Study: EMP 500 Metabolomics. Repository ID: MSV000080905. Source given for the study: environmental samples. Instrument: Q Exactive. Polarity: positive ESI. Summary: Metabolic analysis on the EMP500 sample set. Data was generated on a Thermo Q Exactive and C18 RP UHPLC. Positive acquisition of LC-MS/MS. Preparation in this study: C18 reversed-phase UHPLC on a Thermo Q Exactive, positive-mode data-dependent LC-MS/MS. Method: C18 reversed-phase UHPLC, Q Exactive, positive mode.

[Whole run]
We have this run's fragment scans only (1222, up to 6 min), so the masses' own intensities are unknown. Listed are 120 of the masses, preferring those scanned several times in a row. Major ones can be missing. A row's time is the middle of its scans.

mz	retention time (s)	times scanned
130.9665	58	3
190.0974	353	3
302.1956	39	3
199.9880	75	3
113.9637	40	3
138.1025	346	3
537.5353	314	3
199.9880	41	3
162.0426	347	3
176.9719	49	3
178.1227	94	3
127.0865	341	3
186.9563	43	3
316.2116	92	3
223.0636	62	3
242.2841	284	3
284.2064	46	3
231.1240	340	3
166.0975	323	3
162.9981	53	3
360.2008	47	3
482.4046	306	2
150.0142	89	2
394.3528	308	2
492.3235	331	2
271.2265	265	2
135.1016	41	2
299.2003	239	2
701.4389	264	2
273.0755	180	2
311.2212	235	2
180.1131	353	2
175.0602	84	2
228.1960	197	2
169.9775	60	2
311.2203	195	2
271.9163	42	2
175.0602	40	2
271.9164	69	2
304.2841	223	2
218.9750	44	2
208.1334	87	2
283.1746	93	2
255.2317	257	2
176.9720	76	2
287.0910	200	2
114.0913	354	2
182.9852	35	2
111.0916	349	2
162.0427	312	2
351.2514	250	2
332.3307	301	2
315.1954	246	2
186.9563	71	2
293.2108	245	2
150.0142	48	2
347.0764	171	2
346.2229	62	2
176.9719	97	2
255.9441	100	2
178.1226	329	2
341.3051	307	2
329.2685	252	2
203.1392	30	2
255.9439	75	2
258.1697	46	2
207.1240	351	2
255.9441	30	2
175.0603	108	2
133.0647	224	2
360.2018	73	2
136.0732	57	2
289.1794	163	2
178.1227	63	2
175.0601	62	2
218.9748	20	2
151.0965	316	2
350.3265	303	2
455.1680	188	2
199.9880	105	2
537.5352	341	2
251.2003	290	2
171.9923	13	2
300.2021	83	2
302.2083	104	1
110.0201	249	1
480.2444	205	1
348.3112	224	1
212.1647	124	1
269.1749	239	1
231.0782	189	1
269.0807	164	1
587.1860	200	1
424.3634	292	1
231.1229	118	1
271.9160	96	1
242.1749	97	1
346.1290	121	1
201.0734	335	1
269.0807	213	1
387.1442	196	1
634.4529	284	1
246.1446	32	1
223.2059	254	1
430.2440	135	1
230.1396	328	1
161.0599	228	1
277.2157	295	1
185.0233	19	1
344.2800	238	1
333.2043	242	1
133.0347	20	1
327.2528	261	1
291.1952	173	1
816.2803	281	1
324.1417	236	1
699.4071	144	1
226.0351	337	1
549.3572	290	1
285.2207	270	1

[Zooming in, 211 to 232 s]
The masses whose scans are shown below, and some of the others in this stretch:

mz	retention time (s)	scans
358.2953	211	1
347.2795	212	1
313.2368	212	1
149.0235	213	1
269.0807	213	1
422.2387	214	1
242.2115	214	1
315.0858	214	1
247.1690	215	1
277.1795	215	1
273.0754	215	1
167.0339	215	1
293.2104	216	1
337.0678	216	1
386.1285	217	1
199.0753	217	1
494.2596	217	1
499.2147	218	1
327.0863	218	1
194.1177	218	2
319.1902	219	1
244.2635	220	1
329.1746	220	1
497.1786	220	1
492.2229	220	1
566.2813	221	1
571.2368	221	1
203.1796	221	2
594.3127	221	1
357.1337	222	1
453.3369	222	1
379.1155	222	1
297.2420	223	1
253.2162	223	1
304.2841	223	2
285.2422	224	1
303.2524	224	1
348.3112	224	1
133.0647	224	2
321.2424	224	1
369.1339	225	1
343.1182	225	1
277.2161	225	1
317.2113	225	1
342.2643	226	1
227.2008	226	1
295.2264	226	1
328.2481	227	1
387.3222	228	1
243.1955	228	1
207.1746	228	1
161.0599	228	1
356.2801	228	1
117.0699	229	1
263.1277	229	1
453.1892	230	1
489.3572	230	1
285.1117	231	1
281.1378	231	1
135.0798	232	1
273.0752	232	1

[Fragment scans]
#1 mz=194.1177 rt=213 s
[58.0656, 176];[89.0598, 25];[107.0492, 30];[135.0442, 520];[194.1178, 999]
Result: [M]+ of C11H16NO2; best candidate, uncertain: (4-carboxyphenyl)methyl-trimethylazanium, C[N+](C)(C)Cc1ccc(C(=O)O)cc1. Confidence 0.57.
Possible structures for C11H16NO2 [M]+ (probability):
  (4-carboxyphenyl)methyl-trimethylazanium, C[N+](C)(C)Cc1ccc(C(=O)O)cc1, p=57%
  (3-carboxyphenyl)methyl-trimethylazanium, C[N+](C)(C)Cc1cccc(C(=O)O)c1, p=6%
  not listed, p=37%
Peak assignments:
  58.0656 C3H8N+ (C8H8O2 lost)
  107.0492 C7H7O+ (C4H9NO lost)
  135.0442 C8H7O2+ (C3H9N lost)
  194.1178 C11H16NO2+ (precursor)

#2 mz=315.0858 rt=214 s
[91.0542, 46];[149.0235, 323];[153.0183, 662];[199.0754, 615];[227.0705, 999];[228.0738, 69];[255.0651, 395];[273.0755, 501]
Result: [M+H]+ of C17H14O6, probably CC(=O)OC1C(=O)c2c(O)cc(O)cc2OC1c1ccccc1. Confidence 0.86.
Possible structures for C17H14O6 [M+H]+ (probability):
  CC(=O)OC1C(=O)c2c(O)cc(O)cc2OC1c1ccccc1, p=86%
  not listed, p=14%
Peak assignments:
  91.0542 C7H7+ benzyl/tropylium
  149.0235 C8H5O3+ (C9H10O3 lost)
  153.0183 C7H5O4+ (C10H10O2 lost)
  199.0754 C13H11O2+ (C4H4O4 lost)
  227.0705 C14H11O3+ (C3H4O3 lost)
  255.0651 C15H11O4+ (C2H4O2 lost)
  273.0755 C15H13O5+ (C2H2O lost)

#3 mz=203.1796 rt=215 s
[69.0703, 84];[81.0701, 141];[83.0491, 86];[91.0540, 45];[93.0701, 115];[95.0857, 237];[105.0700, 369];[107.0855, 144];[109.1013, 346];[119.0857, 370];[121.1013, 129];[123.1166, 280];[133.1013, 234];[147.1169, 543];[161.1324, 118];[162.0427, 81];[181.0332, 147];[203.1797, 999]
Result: Composition C15H23+; not identified further. Confidence 1.00.
Peak assignments:
  69.0703 C5H9+ (C10H14 lost)
  81.0701 C6H9+ (C9H14 lost)
  91.0540 C7H7+ (C8H16 lost)
  93.0701 C7H9+ (C8H14 lost)
  95.0857 C7H11+ (C8H12 lost)
  105.0700 C8H9+ (C7H14 lost)
  107.0855 C8H11+ (C7H12 lost)
  109.1013 C8H13+ (C7H10 lost)
  119.0857 C9H11+ (C6H12 lost)
  121.1013 C9H13+ (C6H10 lost)
  123.1166 C9H15+ (C6H8 lost)
  133.1013 C10H13+ (C5H10 lost)
  147.1169 C11H15+ (C4H8 lost)
  161.1324 C12H17+ (C3H6 lost)
  203.1797 C15H23+ (precursor)

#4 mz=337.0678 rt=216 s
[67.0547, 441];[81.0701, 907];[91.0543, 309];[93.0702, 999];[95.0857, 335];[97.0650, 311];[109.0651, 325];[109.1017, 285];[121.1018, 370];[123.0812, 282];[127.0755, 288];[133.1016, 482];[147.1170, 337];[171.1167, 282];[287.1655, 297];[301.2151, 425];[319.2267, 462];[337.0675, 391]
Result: Appears at about the same time as scan 2, and the two masses fit one molecule, C17H14O6, as [M+H]+ there and [M+Na]+ here. That would make the ion C17H14NaO6+.
Peak assignments:
  67.0547 C5H7+
  81.0701 C6H9+
  91.0543 C7H7+
  93.0702 C7H9+
  97.0650 C6H9O+
  109.0651 C7H9O+
  337.0675 C17H14NaO6+ (precursor)

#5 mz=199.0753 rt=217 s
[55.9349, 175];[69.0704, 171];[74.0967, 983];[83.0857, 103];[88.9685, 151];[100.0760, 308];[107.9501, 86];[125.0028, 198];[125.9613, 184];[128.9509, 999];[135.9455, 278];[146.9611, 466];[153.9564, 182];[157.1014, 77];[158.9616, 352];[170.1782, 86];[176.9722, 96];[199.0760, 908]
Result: Fragments with one fitting formula: 74.0967 C4H12N+, 69.0704 C5H9+. No confident formula. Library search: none.

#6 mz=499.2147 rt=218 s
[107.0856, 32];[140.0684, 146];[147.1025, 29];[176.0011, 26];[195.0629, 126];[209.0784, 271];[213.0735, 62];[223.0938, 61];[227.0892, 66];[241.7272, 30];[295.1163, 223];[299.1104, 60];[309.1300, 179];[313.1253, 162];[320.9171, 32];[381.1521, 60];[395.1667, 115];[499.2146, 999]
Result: Likely formula C22H36O11 ([M+Na]+, ion C22H36NaO11+). Confidence 0.96.
Peak assignments:
  107.0856 C8H11+
  147.1025 C7H15O3+
  195.0629 C8H12NaO4+
  209.0784 C9H14NaO4+
  213.0735 C8H14NaO5+
  223.0938 C10H16NaO4+
  227.0892 C9H16NaO5+
  295.1163 C13H20NaO6+
  299.1104 C12H20NaO7+
  309.1300 C14H22NaO6+ (C8H14O5 lost)
  313.1253 C13H22NaO7+ (C9H14O4 lost)
  381.1521 C17H26NaO8+ (C5H10O3 lost)
  395.1667 C18H28NaO8+ (C4H8O3 lost)
  499.2146 C22H36NaO11+ (precursor)

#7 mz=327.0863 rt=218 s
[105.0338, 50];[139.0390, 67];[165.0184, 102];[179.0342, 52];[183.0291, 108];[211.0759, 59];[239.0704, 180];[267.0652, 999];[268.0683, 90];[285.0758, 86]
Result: Likely formula C18H14O6 ([M+H]+, ion C18H15O6+). Confidence 0.71.
Peak assignments:
  105.0338 C7H5O+
  139.0390 C7H7O3+ (C11H8O3 lost)
  165.0184 C8H5O4+ (C10H10O2 lost)
  179.0342 C9H7O4+ (C9H8O2 lost)
  183.0291 C8H7O5+ (C10H8O lost)
  211.0759 C14H11O2+ (C4H4O4 lost)
  239.0704 C15H11O3+ (C3H4O3 lost)
  267.0652 C16H11O4+ (C2H4O2 lost)
  285.0758 C16H13O5+ (C2H2O lost)

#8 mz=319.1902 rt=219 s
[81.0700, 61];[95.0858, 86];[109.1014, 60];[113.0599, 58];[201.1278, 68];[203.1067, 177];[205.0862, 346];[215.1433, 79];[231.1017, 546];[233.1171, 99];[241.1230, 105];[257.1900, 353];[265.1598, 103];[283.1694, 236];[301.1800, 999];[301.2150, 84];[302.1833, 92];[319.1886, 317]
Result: Likely formula C19H26O4 ([M+H]+, ion C19H27O4+). Confidence 0.93.
Peak assignments:
  81.0700 C6H9+
  95.0858 C7H11+
  109.1014 C8H13+
  113.0599 C6H9O2+
  201.1278 C14H17O+ (C5H10O3 lost)
  203.1067 C13H15O2+ (C6H12O2 lost)
  205.0862 C12H13O3+ (C7H14O lost)
  215.1433 C15H19O+ (C4H8O3 lost)
  231.1017 C14H15O3+ (C5H12O lost)
  233.1171 C14H17O3+ (C5H10O lost)
  241.1230 C16H17O2+
  257.1900 C18H25O+ (CH2O3 lost)
  265.1598 C19H21O+ (3 H2O lost)
  283.1694 C19H23O2+ (2 H2O lost)
  301.1800 C19H25O3+ (H2O lost)
  319.1886 C19H27O4+ (precursor)

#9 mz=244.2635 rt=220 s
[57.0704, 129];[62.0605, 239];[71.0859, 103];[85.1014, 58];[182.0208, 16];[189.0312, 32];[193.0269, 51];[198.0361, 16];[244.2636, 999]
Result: Likely formula C15H33NO ([M+H]+, ion C15H34NO+). Confidence 0.97.
Possible structures for C15H33NO [M+H]+ (probability):
  2-(tridecan-2-ylamino)ethanol, CCCCCCCCCCCC(C)NCCO, p=15%
  not listed, p=85%
Peak assignments:
  57.0704 C4H9+ (C11H25NO lost)
  62.0605 C2H8NO+ (C13H26 lost)
  71.0859 C5H11+ (C10H23NO lost)
  85.1014 C6H13+ (C9H21NO lost)
  244.2636 C15H34NO+ (precursor)

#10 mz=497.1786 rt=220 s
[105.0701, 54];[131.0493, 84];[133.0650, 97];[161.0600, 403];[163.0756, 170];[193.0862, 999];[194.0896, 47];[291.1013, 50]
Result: Likely formula C25H30O9 ([M+Na]+, ion C25H30NaO9+). Confidence 0.99.
Possible structures for C25H30O9 [M+Na]+ (probability):
  COc1cc(C(OC)C(COC(C)=O)Oc2ccc(C=CCOC(C)=O)cc2OC)ccc1O (in silico), p=6%
  COCC=Cc1ccc(OC(COC(C)=O)C(OC(C)=O)c2ccc(O)c(OC)c2)c(OC)c1 (in silico), p=3%
  COc1ccc(C(OC(C)=O)C(COC(C)=O)Oc2ccc(C(C)OC(C)=O)cc2)cc1OC, p=3%
  not listed, p=88%
Peak assignments:
  105.0701 C8H9+
  131.0493 C9H7O+
  133.0650 C9H9O+
  161.0600 C10H9O2+
  163.0756 C10H11O2+
  193.0862 C11H13O3+
  291.1013 C19H15O3+

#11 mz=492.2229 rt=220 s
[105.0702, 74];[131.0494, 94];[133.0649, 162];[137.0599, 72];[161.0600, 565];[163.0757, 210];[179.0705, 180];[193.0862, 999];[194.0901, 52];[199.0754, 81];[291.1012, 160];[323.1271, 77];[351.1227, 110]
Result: Appears at about the same time as scan 10, and together they fit one molecule, C25H30O9, as [M+Na]+ there and [M+NH4]+ here. That would make the ion C25H34NO9+.
Possible structures for C25H30O9 [M+NH4]+ (probability):
  COCC=Cc1ccc(OC(COC(C)=O)C(OC(C)=O)c2ccc(O)c(OC)c2)c(OC)c1 (in silico), p=9%
  COc1cc(C(OC)C(COC(C)=O)Oc2ccc(C=CCOC(C)=O)cc2OC)ccc1O (in silico), p=8%
  not listed, p=83%
Peak assignments:
  105.0702 C8H9+
  131.0494 C9H7O+
  133.0649 C9H9O+
  137.0599 C8H9O2+
  161.0600 C10H9O2+
  163.0757 C10H11O2+
  179.0705 C10H11O3+
  193.0862 C11H13O3+
  199.0754 C13H11O2+

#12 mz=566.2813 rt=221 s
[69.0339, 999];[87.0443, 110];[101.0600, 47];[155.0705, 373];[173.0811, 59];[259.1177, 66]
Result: Likely formula C25H40O13 ([M+NH4]+, ion C25H44NO13+). Confidence 0.99. Class: Carboxylic acids and derivatives.
Possible structures for C25H40O13 [M+NH4]+ (probability):
  COC(=O)CC(C)OC(=O)CC(C)OC(=O)CC(C)OC(=O)CC(C)OC(=O)CC(C)OC(=O)CC(C)O (in silico), p=20%
  not listed, p=80%
Peak assignments:
  69.0339 C4H5O+
  87.0443 C4H7O2+
  101.0600 C5H9O2+
  155.0705 C8H11O3+
  173.0811 C8H13O4+
  259.1177 C12H19O6+

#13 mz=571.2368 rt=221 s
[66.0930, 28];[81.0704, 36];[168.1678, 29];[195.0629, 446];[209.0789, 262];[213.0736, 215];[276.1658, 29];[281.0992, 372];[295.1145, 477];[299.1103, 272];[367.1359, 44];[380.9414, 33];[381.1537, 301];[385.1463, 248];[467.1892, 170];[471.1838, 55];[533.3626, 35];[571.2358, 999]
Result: Appears at about the same time as scan 12, and the two masses fit one molecule, C25H40O13, as [M+NH4]+ there and [M+Na]+ here. The ion is then C25H40NaO13+.
Possible structures for C25H40O13 [M+Na]+ (probability):
  COC(=O)CC(C)OC(=O)CC(C)OC(=O)CC(C)OC(=O)CC(C)OC(=O)CC(C)OC(=O)CC(C)O (in silico), p=18%
  CCC(O)C(=O)OC(CC)C(=O)OC(CC)C(=O)OC(CC)C(=O)OC(CC)C(=O)OC(CC)C(=O)OC, p=4%
  not listed, p=78%
Peak assignments:
  81.0704 C6H9+
  195.0629 C8H12NaO4+
  209.0789 C9H14NaO4+
  213.0736 C8H14NaO5+
  281.0992 C12H18NaO6+
  295.1145 C13H20NaO6+
  299.1103 C12H20NaO7+
  367.1359 C16H24NaO8+
  385.1463 C16H26NaO9+ (C9H14O4 lost)
  471.1838 C20H32NaO11+ (C5H8O2 lost)
  571.2358 C25H40NaO13+ (precursor)

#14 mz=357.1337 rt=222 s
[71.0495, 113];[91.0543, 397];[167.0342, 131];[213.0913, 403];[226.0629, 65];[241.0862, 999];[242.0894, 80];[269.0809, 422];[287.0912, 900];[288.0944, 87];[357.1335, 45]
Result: Likely formula C20H20O6 ([M+H]+, ion C20H21O6+). Confidence 0.99.
Possible structures for C20H20O6 [M+H]+ (probability):
  CCCC(=O)OC1C(=O)c2c(O)cc(OC)cc2OC1c1ccccc1 (in silico), p=10%
  COc1cc(O)c2c(c1)OC(c1ccccc1)C(OC(=O)C(C)C)C2=O (in silico), p=8%
  not listed, p=82%
Peak assignments:
  71.0495 C4H7O+
  91.0543 C7H7+
  167.0342 C8H7O4+ (C12H14O2 lost)
  213.0913 C14H13O2+ (C6H8O4 lost)
  241.0862 C15H13O3+ (C5H8O3 lost)
  269.0809 C16H13O4+ (C4H8O2 lost)
  287.0912 C16H15O5+ (C4H6O lost)
  357.1335 C20H21O6+ (precursor)

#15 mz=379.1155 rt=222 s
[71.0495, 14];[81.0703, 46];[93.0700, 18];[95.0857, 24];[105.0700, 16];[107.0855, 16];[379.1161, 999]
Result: Elutes with scan 14, and the two masses fit one molecule, C20H20O6, as [M+H]+ there and [M+Na]+ here. The ion is then C20H20NaO6+.
Peak assignments:
  71.0495 C4H7O+
  81.0703 C6H9+
  93.0700 C7H9+
  95.0857 C7H11+
  105.0700 C8H9+
  107.0855 C8H11+
  379.1161 C20H20NaO6+ (precursor)

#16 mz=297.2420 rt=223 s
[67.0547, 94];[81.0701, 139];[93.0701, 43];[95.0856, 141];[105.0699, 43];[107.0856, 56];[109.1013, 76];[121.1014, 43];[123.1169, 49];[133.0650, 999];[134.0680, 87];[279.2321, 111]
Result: Composition C18H33O3+; not identified further. Confidence 1.00.
Peak assignments:
  67.0547 C5H7+
  81.0701 C6H9+
  93.0701 C7H9+
  95.0856 C7H11+
  105.0699 C8H9+
  107.0856 C8H11+ (C10H22O3 lost)
  109.1013 C8H13+ (C10H20O3 lost)
  121.1014 C9H13+ (C9H20O3 lost)
  123.1169 C9H15+ (C9H18O3 lost)
  133.0650 C9H9O+
  279.2321 C18H31O2+ (H2O lost)

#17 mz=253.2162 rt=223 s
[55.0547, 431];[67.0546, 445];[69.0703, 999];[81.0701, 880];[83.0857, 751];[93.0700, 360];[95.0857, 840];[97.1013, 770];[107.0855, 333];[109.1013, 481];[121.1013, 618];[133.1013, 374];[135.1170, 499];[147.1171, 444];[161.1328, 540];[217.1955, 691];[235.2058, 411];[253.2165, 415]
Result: Composition C16H29O2+; not identified further. Confidence 1.00.
Peak assignments:
  55.0547 C4H7+ (C12H22O2 lost)
  67.0546 C5H7+ (C11H22O2 lost)
  69.0703 C5H9+ (C11H20O2 lost)
  81.0701 C6H9+ (C10H20O2 lost)
  83.0857 C6H11+ (C10H18O2 lost)
  93.0700 C7H9+ (C9H20O2 lost)
  95.0857 C7H11+ (C9H18O2 lost)
  97.1013 C7H13+ (C9H16O2 lost)
  107.0855 C8H11+ (C8H18O2 lost)
  109.1013 C8H13+ (C8H16O2 lost)
  121.1013 C9H13+ (C7H16O2 lost)
  133.1013 C10H13+
  135.1170 C10H15+ (C6H14O2 lost)
  217.1955 C16H25+ (2 H2O lost)
  235.2058 C16H27O+ (H2O lost)
  253.2165 C16H29O2+ (precursor)

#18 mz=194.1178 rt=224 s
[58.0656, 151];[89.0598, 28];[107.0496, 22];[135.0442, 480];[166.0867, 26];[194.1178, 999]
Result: [M]+ of C11H16NO2; best candidate, uncertain: (4-carboxyphenyl)methyl-trimethylazanium, C[N+](C)(C)Cc1ccc(C(=O)O)cc1. Confidence 0.57.
Possible structures for C11H16NO2 [M]+ (probability):
  (4-carboxyphenyl)methyl-trimethylazanium, C[N+](C)(C)Cc1ccc(C(=O)O)cc1, p=57%
  (3-carboxyphenyl)methyl-trimethylazanium, C[N+](C)(C)Cc1cccc(C(=O)O)c1, p=6%
  not listed, p=37%
Peak assignments:
  58.0656 C3H8N+ (C8H8O2 lost)
  107.0496 C7H7O+ (C4H9NO lost)
  135.0442 C8H7O2+ (C3H9N lost)
  166.0867 C9H12NO2+ (C2H4 lost)
  194.1178 C11H16NO2+ (precursor)

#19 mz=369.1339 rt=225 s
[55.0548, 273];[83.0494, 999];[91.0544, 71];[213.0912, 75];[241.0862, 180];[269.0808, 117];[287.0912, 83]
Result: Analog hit: (8,8-dimethyl-2,10-dioxo-9H-pyrano[2,3-f]chromen-9-yl) (Z)-2-methylbut-2-enoate | CC=C(C)C(=O)OC1C(=O)c2c(ccc3ccc(=O)oc23)OC1(C)C | [M+H]+ | delta +26.0157 | +C2H2. Likely C21H20O6, observed as [M+H]+. Likely change: C2H2 more (two carbons and a double bond). The formula is firmer than the structure.
Peak assignments:
  55.0548 C4H7+
  83.0494 C5H7O+
  213.0912 C14H13O2+ (C7H8O4 lost)
  241.0862 C15H13O3+ (C6H8O3 lost)
  269.0808 C16H13O4+ (C5H8O2 lost)
  287.0912 C16H15O5+ (C5H6O lost)

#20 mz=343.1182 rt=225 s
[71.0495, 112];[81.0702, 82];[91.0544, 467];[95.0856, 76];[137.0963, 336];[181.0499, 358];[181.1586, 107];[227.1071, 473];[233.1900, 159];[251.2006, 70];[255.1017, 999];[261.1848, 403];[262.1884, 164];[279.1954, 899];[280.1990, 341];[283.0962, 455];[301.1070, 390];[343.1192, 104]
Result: Ion formula probably C19H19O6+. Confidence 0.80.
Peak assignments:
  71.0495 C4H7O+
  81.0702 C6H9+
  91.0544 C7H7+
  95.0856 C7H11+
  137.0963 C9H13O+
  181.0499 C9H9O4+ (C10H10O2 lost)
  227.1071 C15H15O2+ (C4H4O4 lost)
  255.1017 C16H15O3+ (C3H4O3 lost)
  283.0962 C17H15O4+ (C2H4O2 lost)
  301.1070 C17H17O5+ (C2H2O lost)
  343.1192 C19H19O6+ (precursor)

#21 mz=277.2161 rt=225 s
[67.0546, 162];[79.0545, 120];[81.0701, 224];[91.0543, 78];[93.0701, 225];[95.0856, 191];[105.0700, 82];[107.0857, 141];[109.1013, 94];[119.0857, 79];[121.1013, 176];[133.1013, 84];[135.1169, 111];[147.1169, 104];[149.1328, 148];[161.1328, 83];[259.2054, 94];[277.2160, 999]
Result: Composition C18H29O2+; not identified further. Confidence 1.00.
Peak assignments:
  67.0546 C5H7+
  79.0545 C6H7+ (C12H22O2 lost)
  81.0701 C6H9+ (C12H20O2 lost)
  91.0543 C7H7+ (C11H22O2 lost)
  93.0701 C7H9+ (C11H20O2 lost)
  95.0856 C7H11+ (C11H18O2 lost)
  105.0700 C8H9+ (C10H20O2 lost)
  107.0857 C8H11+ (C10H18O2 lost)
  109.1013 C8H13+ (C10H16O2 lost)
  119.0857 C9H11+ (C9H18O2 lost)
  121.1013 C9H13+ (C9H16O2 lost)
  133.1013 C10H13+ (C8H16O2 lost)
  135.1169 C10H15+ (C8H14O2 lost)
  147.1169 C11H15+ (C7H14O2 lost)
  149.1328 C11H17+ (C7H12O2 lost)
  161.1328 C12H17+ (C6H12O2 lost)
  259.2054 C18H27O+ (H2O lost)
  277.2160 C18H29O2+ (precursor)

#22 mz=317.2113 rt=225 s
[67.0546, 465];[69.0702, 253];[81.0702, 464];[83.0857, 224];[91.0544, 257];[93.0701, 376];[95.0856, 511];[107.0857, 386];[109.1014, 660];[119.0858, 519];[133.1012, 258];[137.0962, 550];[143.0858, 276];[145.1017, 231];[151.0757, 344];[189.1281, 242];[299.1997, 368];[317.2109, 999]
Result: Likely formula C20H28O3 ([M+H]+, ion C20H29O3+). Confidence 0.76.
Possible structures for C20H28O3 [M+H]+ (probability):
  hydroxyretinoate, CC(C=CC1=C(C)C(O)CCC1(C)C)=CC=CC(C)=CC(=O)O, p=18%
  CC(C=CC1=C(C)C(=O)C(O)CC1(C)C)=CC=CC(C)=CCO, p=7%
  CC(C=CC=C(C)C=CC(=O)C1(C)CC(O)CC1(C)C)=CC=O, p=5%
  CC(C=CC=C(C)C=CC12OC1(C)CC(O)CC2(C)C)=CC=O (in silico), p=3%
  not listed, p=67%
Peak assignments:
  67.0546 C5H7+
  69.0702 C5H9+
  81.0702 C6H9+
  83.0857 C6H11+
  91.0544 C7H7+
  93.0701 C7H9+
  95.0856 C7H11+
  107.0857 C8H11+
  109.1014 C8H13+
  119.0858 C9H11+ (C11H18O3 lost)
  133.1012 C10H13+ (C10H16O3 lost)
  137.0962 C9H13O+ (C11H16O2 lost)
  143.0858 C11H11+ (C9H18O3 lost)
  145.1017 C11H13+ (C9H16O3 lost)
  151.0757 C9H11O2+ (C11H18O lost)
  189.1281 C13H17O+ (C7H12O2 lost)
  299.1997 C20H27O2+ (H2O lost)
  317.2109 C20H29O3+ (precursor)

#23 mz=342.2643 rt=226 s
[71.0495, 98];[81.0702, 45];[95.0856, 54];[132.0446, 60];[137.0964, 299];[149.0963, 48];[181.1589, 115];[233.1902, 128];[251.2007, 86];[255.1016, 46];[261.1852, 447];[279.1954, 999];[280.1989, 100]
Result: Likely formula C19H32O4 ([M+NH4]+, ion C19H36NO4+). Confidence 0.97.
Peak assignments:
  71.0495 C4H7O+
  81.0702 C6H9+
  95.0856 C7H11+
  137.0964 C9H13O+
  149.0963 C10H13O+
  181.1589 C12H21O+ (C7H15NO3 lost)
  233.1902 C16H25O+
  251.2007 C16H27O2+ (C3H9NO2 lost)
  261.1852 C17H25O2+
  279.1954 C17H27O3+

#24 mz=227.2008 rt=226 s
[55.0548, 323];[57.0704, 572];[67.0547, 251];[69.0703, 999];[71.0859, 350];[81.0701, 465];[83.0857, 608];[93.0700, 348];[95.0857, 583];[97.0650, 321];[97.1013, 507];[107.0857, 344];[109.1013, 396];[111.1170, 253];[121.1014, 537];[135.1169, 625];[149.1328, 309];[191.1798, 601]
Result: Composition C14H27O2+; not identified further. Confidence 1.00.
Peak assignments:
  55.0548 C4H7+ (C10H20O2 lost)
  57.0704 C4H9+ (C10H18O2 lost)
  67.0547 C5H7+ (C9H20O2 lost)
  69.0703 C5H9+ (C9H18O2 lost)
  71.0859 C5H11+ (C9H16O2 lost)
  81.0701 C6H9+ (C8H18O2 lost)
  83.0857 C6H11+ (C8H16O2 lost)
  93.0700 C7H9+
  95.0857 C7H11+ (C7H16O2 lost)
  97.0650 C6H9O+ (C8H18O lost)
  97.1013 C7H13+ (C7H14O2 lost)
  107.0857 C8H11+
  109.1013 C8H13+ (C6H14O2 lost)
  111.1170 C8H15+ (C6H12O2 lost)
  121.1014 C9H13+
  149.1328 C11H17+
  191.1798 C14H23+ (2 H2O lost)

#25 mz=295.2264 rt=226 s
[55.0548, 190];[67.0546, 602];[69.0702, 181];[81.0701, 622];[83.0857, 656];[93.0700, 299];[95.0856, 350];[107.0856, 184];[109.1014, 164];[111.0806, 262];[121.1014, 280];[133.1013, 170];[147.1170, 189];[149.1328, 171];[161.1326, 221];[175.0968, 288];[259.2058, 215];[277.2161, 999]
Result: Composition C18H31O3+; not identified further. Confidence 1.00.
Peak assignments:
  55.0548 C4H7+
  67.0546 C5H7+
  69.0702 C5H9+
  81.0701 C6H9+
  83.0857 C6H11+
  93.0700 C7H9+
  95.0856 C7H11+
  107.0856 C8H11+ (C10H20O3 lost)
  109.1014 C8H13+ (C10H18O3 lost)
  111.0806 C7H11O+ (C11H20O2 lost)
  121.1014 C9H13+ (C9H18O3 lost)
  133.1013 C10H13+ (C8H18O3 lost)
  147.1170 C11H15+ (C7H16O3 lost)
  149.1328 C11H17+ (C7H14O3 lost)
  161.1326 C12H17+ (C6H14O3 lost)
  259.2058 C18H27O+ (2 H2O lost)
  277.2161 C18H29O2+ (H2O lost)

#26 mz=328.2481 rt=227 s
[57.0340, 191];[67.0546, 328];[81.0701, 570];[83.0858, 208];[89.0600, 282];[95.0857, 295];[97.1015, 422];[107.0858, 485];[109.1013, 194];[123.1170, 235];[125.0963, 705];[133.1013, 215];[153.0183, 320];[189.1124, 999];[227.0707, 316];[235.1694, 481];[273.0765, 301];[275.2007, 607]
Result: Likely formula C18H30O4 ([M+NH4]+, ion C18H34NO4+). Confidence 0.91.
Peak assignments:
  57.0340 C3H5O+
  67.0546 C5H7+
  81.0701 C6H9+
  83.0858 C6H11+
  95.0857 C7H11+
  97.1015 C7H13+
  107.0858 C8H11+
  109.1013 C8H13+
  123.1170 C9H15+
  125.0963 C8H13O+
  133.1013 C10H13+
  189.1124 C9H17O4+ (C9H17N lost)
  235.1694 C15H23O2+
  275.2007 C18H27O2+ (2 H2O + NH3 lost)

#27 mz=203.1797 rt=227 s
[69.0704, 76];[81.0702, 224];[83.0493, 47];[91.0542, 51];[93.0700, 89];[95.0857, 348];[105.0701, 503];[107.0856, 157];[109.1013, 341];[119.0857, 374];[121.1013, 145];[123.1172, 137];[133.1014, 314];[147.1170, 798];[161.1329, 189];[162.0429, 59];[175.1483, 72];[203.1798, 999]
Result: Composition C15H23+; not identified further. Confidence 1.00.
Peak assignments:
  69.0704 C5H9+ (C10H14 lost)
  81.0702 C6H9+ (C9H14 lost)
  91.0542 C7H7+ (C8H16 lost)
  93.0700 C7H9+ (C8H14 lost)
  95.0857 C7H11+ (C8H12 lost)
  105.0701 C8H9+ (C7H14 lost)
  107.0856 C8H11+ (C7H12 lost)
  109.1013 C8H13+ (C7H10 lost)
  119.0857 C9H11+ (C6H12 lost)
  121.1013 C9H13+ (C6H10 lost)
  123.1172 C9H15+ (C6H8 lost)
  133.1014 C10H13+ (C5H10 lost)
  147.1170 C11H15+ (C4H8 lost)
  161.1329 C12H17+ (C3H6 lost)
  175.1483 C13H19+ (C2H4 lost)
  203.1798 C15H23+ (precursor)

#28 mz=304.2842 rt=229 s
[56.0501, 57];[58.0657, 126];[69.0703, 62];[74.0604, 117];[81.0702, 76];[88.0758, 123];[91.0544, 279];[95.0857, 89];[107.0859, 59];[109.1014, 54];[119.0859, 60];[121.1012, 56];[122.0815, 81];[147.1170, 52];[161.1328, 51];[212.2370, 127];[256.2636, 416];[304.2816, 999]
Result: Candidate ion formulas, none certain: C17H38NO3+ 0.81. If C17H38NO3+: peaks explained: 256.2636 C16H34NO+, 212.2370 C14H30N+, 161.1328 C12H17+, 147.1170 C11H15+, 122.0815 C4H12NO3+, 121.1012 C9H13+, 119.0859 C9H11+, 109.1014 C8H13+, 107.0859 C8H11+, 95.0857 C7H11+, 91.0544 C7H7+, 88.0758 C4H10NO+, 81.0702 C6H9+, 74.0604 C3H8NO+, 69.0703 C5H9+, 58.0657 C3H8N+, 56.0501 C3H6N+. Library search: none.

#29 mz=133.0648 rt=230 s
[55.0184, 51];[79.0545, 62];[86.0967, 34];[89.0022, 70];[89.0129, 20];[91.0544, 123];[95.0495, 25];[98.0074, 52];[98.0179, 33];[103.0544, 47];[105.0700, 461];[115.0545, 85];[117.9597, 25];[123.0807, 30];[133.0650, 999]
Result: Composition C9H9O+; not identified further. Confidence 1.00.
Peak assignments:
  55.0184 C3H3O+ (C6H6 lost)
  79.0545 C6H7+ (C3H2O lost)
  91.0544 C7H7+ (C2H2O lost)
  95.0495 C6H7O+ (C3H2 lost)
  103.0544 C8H7+ (CH2O lost)
  105.0700 C8H9+ (CO lost)
  115.0545 C9H7+ (H2O lost)
  133.0650 C9H9O+ (precursor)

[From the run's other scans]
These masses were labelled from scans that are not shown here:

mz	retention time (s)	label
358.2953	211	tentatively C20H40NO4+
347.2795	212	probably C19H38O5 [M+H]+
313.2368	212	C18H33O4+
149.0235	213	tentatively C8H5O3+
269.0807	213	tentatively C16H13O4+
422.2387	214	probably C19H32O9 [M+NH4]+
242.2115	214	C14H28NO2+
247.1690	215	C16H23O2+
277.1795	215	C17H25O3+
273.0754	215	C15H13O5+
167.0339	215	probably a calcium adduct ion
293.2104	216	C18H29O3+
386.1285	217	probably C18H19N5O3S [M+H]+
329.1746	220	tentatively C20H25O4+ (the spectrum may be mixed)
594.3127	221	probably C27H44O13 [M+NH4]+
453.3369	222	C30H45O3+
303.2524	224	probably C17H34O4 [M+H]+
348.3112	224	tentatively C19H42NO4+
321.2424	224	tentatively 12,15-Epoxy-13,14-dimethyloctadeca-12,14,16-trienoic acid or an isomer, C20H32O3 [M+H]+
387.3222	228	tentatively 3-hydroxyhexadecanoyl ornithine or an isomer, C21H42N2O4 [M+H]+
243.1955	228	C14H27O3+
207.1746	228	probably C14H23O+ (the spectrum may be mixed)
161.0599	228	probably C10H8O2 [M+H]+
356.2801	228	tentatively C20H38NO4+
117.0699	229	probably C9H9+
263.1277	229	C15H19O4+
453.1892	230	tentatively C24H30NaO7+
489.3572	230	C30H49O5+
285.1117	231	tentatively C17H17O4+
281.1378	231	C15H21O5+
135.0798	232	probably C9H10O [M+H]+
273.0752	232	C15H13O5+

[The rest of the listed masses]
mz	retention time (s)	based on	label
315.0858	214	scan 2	likely CC(=O)OC1C(=O)c2c(O)cc(O)cc2OC1c1ccccc1, C17H14O6 [M+H]+
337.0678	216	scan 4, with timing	probably [M+Na]+ of the molecule that gives 315.0858 (likely CC(=O)OC1C(=O)c2c(O)cc(O)cc2OC1c1ccccc1)
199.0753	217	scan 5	unassigned
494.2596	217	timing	probably [M+NH4]+ of the molecule that gives 499.2147 (C22H36O11)
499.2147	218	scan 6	probably C22H36O11 [M+Na]+
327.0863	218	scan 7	probably C18H14O6 [M+H]+
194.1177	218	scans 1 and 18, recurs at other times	tentatively (4-carboxyphenyl)methyl-trimethylazanium, C11H16NO2 [M]+, usually a lab contaminant (perhaps background, or a peak's tail)
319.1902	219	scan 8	probably C19H26O4 [M+H]+
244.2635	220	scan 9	probably C15H33NO [M+H]+
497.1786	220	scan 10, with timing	probably [M+Na]+ of the molecule that gives 492.2229 (C25H30O9)
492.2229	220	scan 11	probably C25H30O9 [M+NH4]+
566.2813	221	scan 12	probably C25H40O13 [M+NH4]+
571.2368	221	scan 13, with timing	probably [M+Na]+ of the molecule that gives 566.2813 (C25H40O13)
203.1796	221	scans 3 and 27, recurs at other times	C15H23+ (perhaps background, or a peak's tail)
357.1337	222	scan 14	probably C20H20O6 [M+H]+
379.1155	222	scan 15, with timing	probably [M+Na]+ of the molecule that gives 357.1337 (C20H20O6)
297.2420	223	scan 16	C18H33O3+
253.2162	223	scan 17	C16H29O2+
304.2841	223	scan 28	unassigned
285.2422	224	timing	probably [M+H-H2O]+ of the molecule that gives 303.2524 (C17H34O4)
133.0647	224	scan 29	C9H9O+
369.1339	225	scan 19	probably C21H20O6 [M+H]+
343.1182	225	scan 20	tentatively C19H19O6+
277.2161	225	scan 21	C18H29O2+
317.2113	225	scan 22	probably C20H28O3 [M+H]+
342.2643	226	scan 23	probably C19H32O4 [M+NH4]+
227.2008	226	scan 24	C14H27O2+
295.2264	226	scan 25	C18H31O3+
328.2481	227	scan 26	probably C18H30O4 [M+NH4]+

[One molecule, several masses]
- At 214 s, 2 masses probably come from one molecule, likely CC(=O)OC1C(=O)c2c(O)cc(O)cc2OC1c1ccccc1 (C17H14O6): 315.0858 [M+H]+ and 337.0678 [M+Na]+.
- At 218 s, 2 masses probably come from one molecule, C22H36O11: 499.2147 [M+Na]+ and 494.2596 [M+NH4]+.
- At 220 s, 2 masses probably come from one molecule, C25H30O9: 492.2229 [M+NH4]+ and 497.1786 [M+Na]+.
- At 221 s, 2 masses probably come from one molecule, C25H40O13: 566.2813 [M+NH4]+ and 571.2368 [M+Na]+.
- At 222 s, 2 masses probably come from one molecule, C20H20O6: 357.1337 [M+H]+ and 379.1155 [M+Na]+.
- At 224 s, 2 masses probably come from one molecule, C17H34O4: 303.2524 [M+H]+ and 285.2422 [M+H-H2O]+.